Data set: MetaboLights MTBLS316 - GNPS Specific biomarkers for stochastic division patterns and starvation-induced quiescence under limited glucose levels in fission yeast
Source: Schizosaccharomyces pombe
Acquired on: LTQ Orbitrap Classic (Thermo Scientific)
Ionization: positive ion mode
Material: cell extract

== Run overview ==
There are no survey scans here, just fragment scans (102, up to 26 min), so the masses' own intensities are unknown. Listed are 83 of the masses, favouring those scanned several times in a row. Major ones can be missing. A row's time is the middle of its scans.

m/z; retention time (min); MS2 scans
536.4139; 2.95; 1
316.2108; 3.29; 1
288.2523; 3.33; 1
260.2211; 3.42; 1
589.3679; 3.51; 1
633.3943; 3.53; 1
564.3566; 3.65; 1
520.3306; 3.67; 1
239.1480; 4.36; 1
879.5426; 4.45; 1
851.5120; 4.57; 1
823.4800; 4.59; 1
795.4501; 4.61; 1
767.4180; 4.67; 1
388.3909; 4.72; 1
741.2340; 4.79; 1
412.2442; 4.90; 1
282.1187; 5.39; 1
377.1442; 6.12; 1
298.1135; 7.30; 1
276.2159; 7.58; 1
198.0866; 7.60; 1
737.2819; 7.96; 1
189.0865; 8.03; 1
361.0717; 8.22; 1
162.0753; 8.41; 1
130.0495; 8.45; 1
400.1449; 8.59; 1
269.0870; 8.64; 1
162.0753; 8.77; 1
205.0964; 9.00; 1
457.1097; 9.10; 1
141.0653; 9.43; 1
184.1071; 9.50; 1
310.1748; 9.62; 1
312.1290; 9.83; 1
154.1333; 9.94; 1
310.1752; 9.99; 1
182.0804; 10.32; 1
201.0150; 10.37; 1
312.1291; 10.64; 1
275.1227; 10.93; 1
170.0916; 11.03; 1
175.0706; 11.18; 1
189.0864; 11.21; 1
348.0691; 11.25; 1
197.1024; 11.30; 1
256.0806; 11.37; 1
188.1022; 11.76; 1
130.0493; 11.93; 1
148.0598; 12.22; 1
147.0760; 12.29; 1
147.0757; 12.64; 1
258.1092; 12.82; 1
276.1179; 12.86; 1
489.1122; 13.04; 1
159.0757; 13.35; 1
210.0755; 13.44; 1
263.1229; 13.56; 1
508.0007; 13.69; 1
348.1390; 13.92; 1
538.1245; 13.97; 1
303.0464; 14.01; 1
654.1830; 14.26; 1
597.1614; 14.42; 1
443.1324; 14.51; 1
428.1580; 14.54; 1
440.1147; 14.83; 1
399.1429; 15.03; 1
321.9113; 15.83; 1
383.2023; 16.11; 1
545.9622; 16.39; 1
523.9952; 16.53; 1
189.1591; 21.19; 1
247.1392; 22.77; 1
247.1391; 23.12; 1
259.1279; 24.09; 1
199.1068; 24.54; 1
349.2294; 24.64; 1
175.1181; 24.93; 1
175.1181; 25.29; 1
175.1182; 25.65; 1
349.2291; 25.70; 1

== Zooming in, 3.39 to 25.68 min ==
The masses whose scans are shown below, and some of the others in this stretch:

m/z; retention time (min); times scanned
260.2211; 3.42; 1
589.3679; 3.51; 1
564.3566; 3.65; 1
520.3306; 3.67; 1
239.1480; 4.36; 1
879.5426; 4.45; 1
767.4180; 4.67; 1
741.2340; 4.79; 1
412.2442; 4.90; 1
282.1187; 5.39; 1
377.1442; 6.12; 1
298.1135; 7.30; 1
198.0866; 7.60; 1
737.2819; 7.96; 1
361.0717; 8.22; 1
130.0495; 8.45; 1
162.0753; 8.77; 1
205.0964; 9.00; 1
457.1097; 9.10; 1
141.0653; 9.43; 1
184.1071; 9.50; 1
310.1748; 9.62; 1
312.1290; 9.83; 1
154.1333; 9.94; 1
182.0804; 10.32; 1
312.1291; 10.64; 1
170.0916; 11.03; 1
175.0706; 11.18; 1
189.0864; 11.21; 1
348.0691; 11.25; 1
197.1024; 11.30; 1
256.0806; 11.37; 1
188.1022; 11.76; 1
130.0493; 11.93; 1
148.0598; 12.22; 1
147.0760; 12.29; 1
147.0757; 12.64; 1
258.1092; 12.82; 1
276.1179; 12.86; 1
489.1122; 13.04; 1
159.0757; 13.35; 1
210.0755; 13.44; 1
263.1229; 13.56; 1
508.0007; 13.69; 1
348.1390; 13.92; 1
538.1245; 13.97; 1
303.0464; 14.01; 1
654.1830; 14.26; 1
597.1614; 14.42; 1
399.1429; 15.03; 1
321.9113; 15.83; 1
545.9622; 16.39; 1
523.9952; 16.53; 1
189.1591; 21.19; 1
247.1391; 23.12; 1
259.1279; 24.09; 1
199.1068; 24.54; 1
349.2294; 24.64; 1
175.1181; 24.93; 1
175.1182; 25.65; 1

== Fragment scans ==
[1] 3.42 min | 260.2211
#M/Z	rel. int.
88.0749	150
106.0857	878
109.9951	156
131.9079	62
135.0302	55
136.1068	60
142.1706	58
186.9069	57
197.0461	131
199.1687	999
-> C14H30NO3+; most likely C14H29NO3 as [M+H]+. No structure assigned. Likely class: Fatty Acyls.
Annotated peaks:
- 88.0749: C4H10NO+
- 106.0857: C4H12NO2+
- 199.1687: C12H23O2+ loss of C2H7NO
Chance of each structure for C14H29NO3 [M+H]+:
- N,N-bis(2-hydroxyethyl)decanamide, CCCCCCCCCC(=O)N(CCO)CCO: 32%
- other: 68%

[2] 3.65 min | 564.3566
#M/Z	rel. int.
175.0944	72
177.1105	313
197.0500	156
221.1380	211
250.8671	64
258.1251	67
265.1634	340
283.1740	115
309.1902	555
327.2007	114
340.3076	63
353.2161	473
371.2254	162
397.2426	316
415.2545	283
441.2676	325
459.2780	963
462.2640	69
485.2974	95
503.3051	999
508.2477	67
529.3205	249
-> Composition C24H54NO13+; not identified further. Likely class: Organooxygen compounds.
Annotated peaks:
- 177.1105: C8H17O4+
- 221.1380: C10H21O5+
- 258.1251: C19H16N+
- 265.1634: C12H25O6+
- 283.1740: C12H27O7+
- 309.1902: C14H29O7+
- 327.2007: C14H31O8+
- 371.2254: C16H35O9+
- 459.2780: C20H43O11+
- 503.3051: C22H47O12+ loss of C2H7NO
- 529.3205: C24H49O12+ loss of H2O + NH3

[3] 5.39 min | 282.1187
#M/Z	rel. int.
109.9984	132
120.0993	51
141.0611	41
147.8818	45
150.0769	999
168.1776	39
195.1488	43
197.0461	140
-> Composition C11H16N5O4+; not identified further. Likely class: Purine nucleosides.
Annotated peaks:
- 109.9984: C3N3O2+
- 150.0769: C6H8N5+

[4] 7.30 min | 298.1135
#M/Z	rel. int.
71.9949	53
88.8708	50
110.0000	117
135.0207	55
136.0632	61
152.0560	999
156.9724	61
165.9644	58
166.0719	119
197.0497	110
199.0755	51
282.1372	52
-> Composition C11H16N5O5+; not identified further.
Annotated peaks:
- 152.0560: C5H6N5O+
- 166.0719: C6H8N5O+

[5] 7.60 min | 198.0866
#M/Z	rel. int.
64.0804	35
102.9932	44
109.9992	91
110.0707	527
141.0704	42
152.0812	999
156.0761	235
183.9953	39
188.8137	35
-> C8H11N3O3, seen as [M+H]+; assigned to N-Acetylhistidine, CC(=O)NC(Cc1cnc[nH]1)C(=O)O. Likely class: Carboxylic acids and derivatives.
Annotated peaks:
- 110.0707: C5H8N3+ histidine immonium
- 152.0812: C7H10N3O+ loss of CH2O2
- 156.0761: C6H10N3O2+ loss of C2H2O
Chance of each structure for C8H11N3O3 [M+H]+:
- N-Acetylhistidine, CC(=O)NC(Cc1cnc[nH]1)C(=O)O: 91%
- other: 9%

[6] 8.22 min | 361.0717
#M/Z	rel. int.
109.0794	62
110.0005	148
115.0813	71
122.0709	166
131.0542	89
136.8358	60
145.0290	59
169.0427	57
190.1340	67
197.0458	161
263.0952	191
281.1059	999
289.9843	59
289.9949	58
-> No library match. No confident formula. Neutral losses: HPO3 to 281.1059, H3PO4 to 263.0952.

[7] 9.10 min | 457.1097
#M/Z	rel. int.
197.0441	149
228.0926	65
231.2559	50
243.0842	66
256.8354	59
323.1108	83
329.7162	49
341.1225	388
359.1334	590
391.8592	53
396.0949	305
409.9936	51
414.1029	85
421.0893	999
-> [M+H]+ of flavin mononucleotide (C17H21N4O9P); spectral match. Cc1cc2nc3c(=O)[nH]c(=O)nc-3n(CC(O)C(O)C(O)COP(=O)(O)O)c2cc1C. Belongs to Nucleosides, nucleotides, and analogues > Flavin nucleotides.
Annotated peaks:
- 359.1334: C17H19N4O5+ loss of H3PO4
- 396.0949: C16H19N3O7P+ loss of CH3NO2
- 421.0893: C17H18N4O7P+ loss of 2 H2O

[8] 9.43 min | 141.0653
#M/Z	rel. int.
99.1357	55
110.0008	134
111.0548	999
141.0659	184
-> C6H9N2O2+; most likely C6H8N2O2 as [M+H]+. No structure assigned.
Annotated peaks:
- 111.0548: C5H7N2O+ loss of CH2O
- 141.0659: C6H9N2O2+ (precursor)

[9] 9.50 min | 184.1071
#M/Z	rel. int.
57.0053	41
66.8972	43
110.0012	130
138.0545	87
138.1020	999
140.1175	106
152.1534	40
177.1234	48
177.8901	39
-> C8H14N3O2+; most likely C8H13N3O2 as [M+H]+. No structure assigned.
Annotated peaks:
- 138.0545: C7H8NO2+ loss of CH6N2
- 138.1020: C7H12N3+ loss of CH2O2
- 140.1175: C7H14N3+ loss of CO2

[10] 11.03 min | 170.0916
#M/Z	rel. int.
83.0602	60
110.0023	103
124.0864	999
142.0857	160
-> C7H12N3O2+; most likely C7H11N3O2 as [M+H]+. No structure assigned.
Annotated peaks:
- 83.0602: C4H7N2+ loss of C3H5NO2
- 124.0864: C6H10N3+ loss of CH2O2
Chance of each structure for C7H11N3O2 [M+H]+:
- N-Methylhistidine, CNC(Cc1cnc[nH]1)C(=O)O: 28%
- 1-Methyl-L-histidine, Cn1cnc(CC(N)C(=O)O)c1: 8%
- 3-(1H-imidazol-2-yl)-2-(methylamino)propanoic acid, CNC(Cc1ncc[nH]1)C(=O)O (in silico): 3%
- other: 61%

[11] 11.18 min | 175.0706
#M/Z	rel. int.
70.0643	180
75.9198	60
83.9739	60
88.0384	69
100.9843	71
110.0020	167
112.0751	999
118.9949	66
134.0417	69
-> C6H11N2O4+; most likely C6H10N2O4 as [M+H]+. No structure assigned.

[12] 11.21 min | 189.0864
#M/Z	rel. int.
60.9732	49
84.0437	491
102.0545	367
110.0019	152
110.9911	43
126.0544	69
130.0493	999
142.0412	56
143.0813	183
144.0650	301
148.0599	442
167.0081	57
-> Composition C7H13N2O4+; not identified further. Likely class: Carboxylic acids and derivatives.
Annotated peaks:
- 84.0437: C4H6NO+
- 102.0545: C4H8NO2+ loss of C3H5NO2
- 126.0544: C6H8NO2+ loss of CH5NO2
- 130.0493: C5H8NO3+ loss of C2H5NO
- 143.0813: C6H11N2O2+ loss of CH2O2
- 144.0650: C6H10NO3+ loss of CH3NO
- 148.0599: C5H10NO4+ loss of C2H3N

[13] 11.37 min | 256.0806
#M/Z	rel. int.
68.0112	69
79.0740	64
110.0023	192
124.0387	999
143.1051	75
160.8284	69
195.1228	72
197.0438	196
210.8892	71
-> C11H14NO6+; most likely C11H13NO6 as [M+H]+. No structure assigned. This scan alone may not settle the call.
Annotated peaks:
- 124.0387: C6H6NO2+
Chance of each structure for C11H13NO6 [M+H]+:
- ribosylnicotinic acid, O=C([O-])c1ccc[n+](C2OC(CO)C(O)C2O)c1: 42%
- O=C([O-])c1ccc[n+](C2OCC(O)C(O)C2O)c1: 9%
- O=C(OC1OC(CO)C(O)C1O)c1cccnc1: 6%
- other: 43%

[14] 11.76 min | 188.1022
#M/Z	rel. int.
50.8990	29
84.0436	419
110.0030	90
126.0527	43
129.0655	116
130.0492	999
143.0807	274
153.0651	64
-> C7H14N3O3+; most likely C7H13N3O3 as [M+H]+. No structure assigned. Likely class: Carboxylic acids and derivatives.
Annotated peaks:
- 84.0436: C4H6NO+
- 129.0655: C5H9N2O2+ loss of C2H5NO
- 130.0492: C5H8NO3+ loss of C2H6N2
- 143.0807: C6H11N2O2+ loss of CH3NO
- 153.0651: C7H9N2O2+ loss of H2O + NH3
Chance of each structure for C7H13N3O3 [M+H]+:
- CC(=N)NC(=O)CCC(N)C(=O)O (in silico): 11%
- C=C(N)NC(CCC(N)=O)C(=O)O (in silico): 6%
- other: 83%

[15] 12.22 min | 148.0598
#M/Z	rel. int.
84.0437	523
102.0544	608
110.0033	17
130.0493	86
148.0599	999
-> C5H9NO4, seen as [M+H]+; assigned to glutamic acid, NC(CCC(=O)O)C(=O)O. Likely class: Carboxylic acids and derivatives.
Annotated peaks:
- 84.0437: C4H6NO+ loss of CH2O2 + H2O
- 102.0544: C4H8NO2+ loss of CH2O2
- 130.0493: C5H8NO3+ loss of H2O
- 148.0599: C5H10NO4+ (precursor)
Chance of each structure for C5H9NO4 [M+H]+:
- glutamic acid, NC(CCC(=O)O)C(=O)O: 92%
- other: 8%

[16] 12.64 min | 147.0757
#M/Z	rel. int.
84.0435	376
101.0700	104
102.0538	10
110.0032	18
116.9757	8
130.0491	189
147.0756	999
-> C5H10N2O3, seen as [M+H]+; assigned to Glutamine, NC(=O)CCC(N)C(=O)O. Likely class: Carboxylic acids and derivatives.
Annotated peaks:
- 84.0435: C4H6NO+ loss of CH5NO2
- 101.0700: C4H9N2O+ loss of CH2O2
- 130.0491: C5H8NO3+ loss of NH3
- 147.0756: C5H11N2O3+ (precursor)
Chance of each structure for C5H10N2O3 [M+H]+:
- Glutamine, NC(=O)CCC(N)C(=O)O: 91%
- other: 9%

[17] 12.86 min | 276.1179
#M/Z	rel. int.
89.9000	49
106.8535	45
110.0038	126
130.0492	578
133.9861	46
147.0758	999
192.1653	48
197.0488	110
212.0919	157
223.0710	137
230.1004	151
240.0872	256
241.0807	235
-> Composition C10H18N3O6+; not identified further. Likely class: Carboxylic acids and derivatives.
Annotated peaks:
- 130.0492: C5H8NO3+
- 147.0758: C5H11N2O3+
- 223.0710: C10H11N2O4+ loss of 2 H2O + NH3
- 241.0807: C10H13N2O5+ loss of H2O + NH3

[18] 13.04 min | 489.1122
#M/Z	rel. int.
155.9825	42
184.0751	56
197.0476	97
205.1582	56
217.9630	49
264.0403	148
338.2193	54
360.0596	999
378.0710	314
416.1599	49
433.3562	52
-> Composition C14H27N4O11P2+; not identified further. Likely class: Pyrimidine nucleotides.
Annotated peaks:
- 378.0710: C10H22NO10P2+

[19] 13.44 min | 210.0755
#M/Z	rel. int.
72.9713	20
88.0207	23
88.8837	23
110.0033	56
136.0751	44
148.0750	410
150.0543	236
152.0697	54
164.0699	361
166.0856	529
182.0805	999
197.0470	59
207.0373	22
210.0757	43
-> C10H12NO4+; most likely C10H11NO4 as [M+H]+. No structure assigned.
Annotated peaks:
- 136.0751: C8H10NO+ loss of C2H2O3
- 148.0750: C9H10NO+ loss of CH2O3
- 150.0543: C8H8NO2+ loss of C2H4O2
- 152.0697: C8H10NO2+ loss of C2H2O2
- 164.0699: C9H10NO2+ loss of CH2O2
- 166.0856: C9H12NO2+ loss of CO2
- 182.0805: C9H12NO3+ loss of CO
- 210.0757: C10H12NO4+ (precursor)

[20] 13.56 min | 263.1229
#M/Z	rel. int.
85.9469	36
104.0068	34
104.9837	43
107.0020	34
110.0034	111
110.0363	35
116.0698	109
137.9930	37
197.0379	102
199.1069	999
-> Best ion formula, uncertain: C10H19N2O6+.
Annotated peaks:
- 116.0698: C5H10NO2+
- 199.1069: C9H15N2O3+ loss of CH2O2 + H2O
Chance of each structure for C10H18N2O6 [M+H]+:
- ornaline, NCCCC(NC(CCC(=O)O)C(=O)O)C(=O)O: 50%
- other: 50%

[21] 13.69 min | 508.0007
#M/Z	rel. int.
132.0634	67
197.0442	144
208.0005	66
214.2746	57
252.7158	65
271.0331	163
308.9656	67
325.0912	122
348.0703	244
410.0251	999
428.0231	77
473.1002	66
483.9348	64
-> Composition C10H17N5O13P3+; not identified further.
Annotated peaks:
- 410.0251: C10H14N5O9P2+ loss of H3PO4

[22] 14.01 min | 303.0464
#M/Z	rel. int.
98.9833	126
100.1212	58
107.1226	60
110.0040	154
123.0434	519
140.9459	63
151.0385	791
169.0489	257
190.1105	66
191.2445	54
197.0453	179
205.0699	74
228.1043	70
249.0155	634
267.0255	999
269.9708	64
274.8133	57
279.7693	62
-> C8H16O10P+; most likely C8H15O10P as [M+H]+. No structure assigned.
Annotated peaks:
- 98.9833: H4O4P+
- 123.0434: C7H7O2+
- 151.0385: C8H7O3+
- 205.0699: C8H13O6+ loss of H3PO4
- 249.0155: C8H10O7P+ loss of 3 H2O
- 267.0255: C8H12O8P+ loss of 2 H2O
Chance of each structure for C8H15O10P [M+H]+:
- O=C(O)CC1OC(COP(=O)(O)O)C(O)C(O)C1O: 9%
- O=C(O)C(=O)CC(O)CC(O)C(O)COP(=O)(O)O (in silico): 4%
- other: 87%

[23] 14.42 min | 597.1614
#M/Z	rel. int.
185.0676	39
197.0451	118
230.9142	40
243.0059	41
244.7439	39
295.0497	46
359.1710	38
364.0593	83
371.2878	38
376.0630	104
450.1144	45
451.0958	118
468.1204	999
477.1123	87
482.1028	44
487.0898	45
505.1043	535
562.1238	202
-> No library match. No confident formula. Neutral losses: H2O + NH3 to 562.1238, C5H7NO3 to 468.1204.

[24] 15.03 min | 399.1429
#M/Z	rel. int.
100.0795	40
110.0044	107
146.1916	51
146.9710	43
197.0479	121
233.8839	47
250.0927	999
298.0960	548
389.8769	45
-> Composition C15H23N6O5S+; not identified further. Likely class: 5'-deoxyribonucleosides.
Annotated peaks:
- 250.0927: C10H12N5O3+
- 298.0960: C11H16N5O3S+

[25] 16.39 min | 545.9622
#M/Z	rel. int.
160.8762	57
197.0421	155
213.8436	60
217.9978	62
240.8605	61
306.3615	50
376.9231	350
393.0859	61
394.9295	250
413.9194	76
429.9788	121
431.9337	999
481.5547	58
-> Reads as inorganic or metal-containing ion.

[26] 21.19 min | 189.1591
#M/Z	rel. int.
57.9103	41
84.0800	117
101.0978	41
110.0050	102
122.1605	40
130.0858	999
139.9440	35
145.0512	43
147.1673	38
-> Composition C9H21N2O2+; not identified further. Likely class: Carboxylic acids and derivatives. This scan alone may not settle the call.
Annotated peaks:
- 84.0800: C5H10N+
- 130.0858: C6H12NO2+ loss of C3H9N

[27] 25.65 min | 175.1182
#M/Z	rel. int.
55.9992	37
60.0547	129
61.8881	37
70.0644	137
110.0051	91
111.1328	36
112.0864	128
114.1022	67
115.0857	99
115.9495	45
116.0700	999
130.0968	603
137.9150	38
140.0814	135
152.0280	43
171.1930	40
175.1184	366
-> Composition C6H15N4O2+; not identified further. Likely class: Carboxylic acids and derivatives.
Annotated peaks:
- 70.0644: C4H8N+
- 112.0864: C5H10N3+ loss of CH5NO2
- 114.1022: C5H12N3+ loss of CH3NO2
- 115.0857: C5H11N2O+ loss of CH4N2O
- 116.0700: C5H10NO2+ loss of CH5N3
- 130.0968: C5H12N3O+ loss of CH3NO
- 140.0814: C6H10N3O+ loss of H2O + NH3
- 175.1184: C6H15N4O2+ (precursor)

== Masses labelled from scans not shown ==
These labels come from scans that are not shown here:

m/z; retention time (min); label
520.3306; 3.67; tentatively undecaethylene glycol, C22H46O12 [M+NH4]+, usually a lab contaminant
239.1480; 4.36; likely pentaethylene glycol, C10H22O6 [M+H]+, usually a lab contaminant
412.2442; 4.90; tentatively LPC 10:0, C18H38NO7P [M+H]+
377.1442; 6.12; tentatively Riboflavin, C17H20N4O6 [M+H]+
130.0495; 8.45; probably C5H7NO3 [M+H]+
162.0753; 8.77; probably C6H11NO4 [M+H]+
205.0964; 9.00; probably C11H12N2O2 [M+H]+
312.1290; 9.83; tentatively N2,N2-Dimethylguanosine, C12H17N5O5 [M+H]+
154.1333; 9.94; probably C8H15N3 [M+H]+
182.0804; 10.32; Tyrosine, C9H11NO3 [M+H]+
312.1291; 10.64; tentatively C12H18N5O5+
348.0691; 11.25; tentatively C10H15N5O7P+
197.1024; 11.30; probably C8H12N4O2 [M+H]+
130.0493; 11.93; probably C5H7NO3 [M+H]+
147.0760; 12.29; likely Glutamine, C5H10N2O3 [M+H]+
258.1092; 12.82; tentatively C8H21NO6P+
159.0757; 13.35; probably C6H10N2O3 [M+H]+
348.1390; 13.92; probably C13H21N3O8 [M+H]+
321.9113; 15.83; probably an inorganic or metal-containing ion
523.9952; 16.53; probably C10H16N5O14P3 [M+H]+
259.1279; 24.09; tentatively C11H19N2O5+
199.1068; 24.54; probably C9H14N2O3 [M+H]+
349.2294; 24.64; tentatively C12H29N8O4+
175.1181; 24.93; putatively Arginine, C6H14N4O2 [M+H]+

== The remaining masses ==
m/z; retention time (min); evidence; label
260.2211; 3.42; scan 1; probably C14H29NO3 [M+H]+
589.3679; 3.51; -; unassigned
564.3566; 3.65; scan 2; C24H54NO13+
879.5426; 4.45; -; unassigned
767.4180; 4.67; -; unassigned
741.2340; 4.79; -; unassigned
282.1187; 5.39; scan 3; C11H16N5O4+
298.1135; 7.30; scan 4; C11H16N5O5+
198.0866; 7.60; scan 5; N-Acetylhistidine, C8H11N3O3 [M+H]+
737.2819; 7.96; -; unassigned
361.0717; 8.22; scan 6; unassigned
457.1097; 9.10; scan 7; putatively flavin mononucleotide, C17H21N4O9P [M+H]+
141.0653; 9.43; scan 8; probably C6H8N2O2 [M+H]+
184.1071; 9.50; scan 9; probably C8H13N3O2 [M+H]+
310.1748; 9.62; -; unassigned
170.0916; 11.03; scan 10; probably C7H11N3O2 [M+H]+
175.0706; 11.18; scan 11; probably C6H10N2O4 [M+H]+
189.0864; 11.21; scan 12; C7H13N2O4+
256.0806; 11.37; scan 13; probably C11H13NO6 [M+H]+
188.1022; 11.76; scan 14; probably C7H13N3O3 [M+H]+
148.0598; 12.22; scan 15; glutamic acid, C5H9NO4 [M+H]+
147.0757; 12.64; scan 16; Glutamine, C5H10N2O3 [M+H]+
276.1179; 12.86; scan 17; C10H18N3O6+
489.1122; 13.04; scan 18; C14H27N4O11P2+
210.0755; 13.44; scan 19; probably C10H11NO4 [M+H]+
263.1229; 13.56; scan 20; tentatively C10H19N2O6+
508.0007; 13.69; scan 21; C10H17N5O13P3+
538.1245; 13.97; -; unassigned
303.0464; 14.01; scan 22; probably C8H15O10P [M+H]+
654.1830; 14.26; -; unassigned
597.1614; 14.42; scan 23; unassigned
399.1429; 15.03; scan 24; C15H23N6O5S+
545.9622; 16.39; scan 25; probably an inorganic or metal-containing ion
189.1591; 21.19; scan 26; probably C9H21N2O2+
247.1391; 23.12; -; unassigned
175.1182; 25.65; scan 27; C6H15N4O2+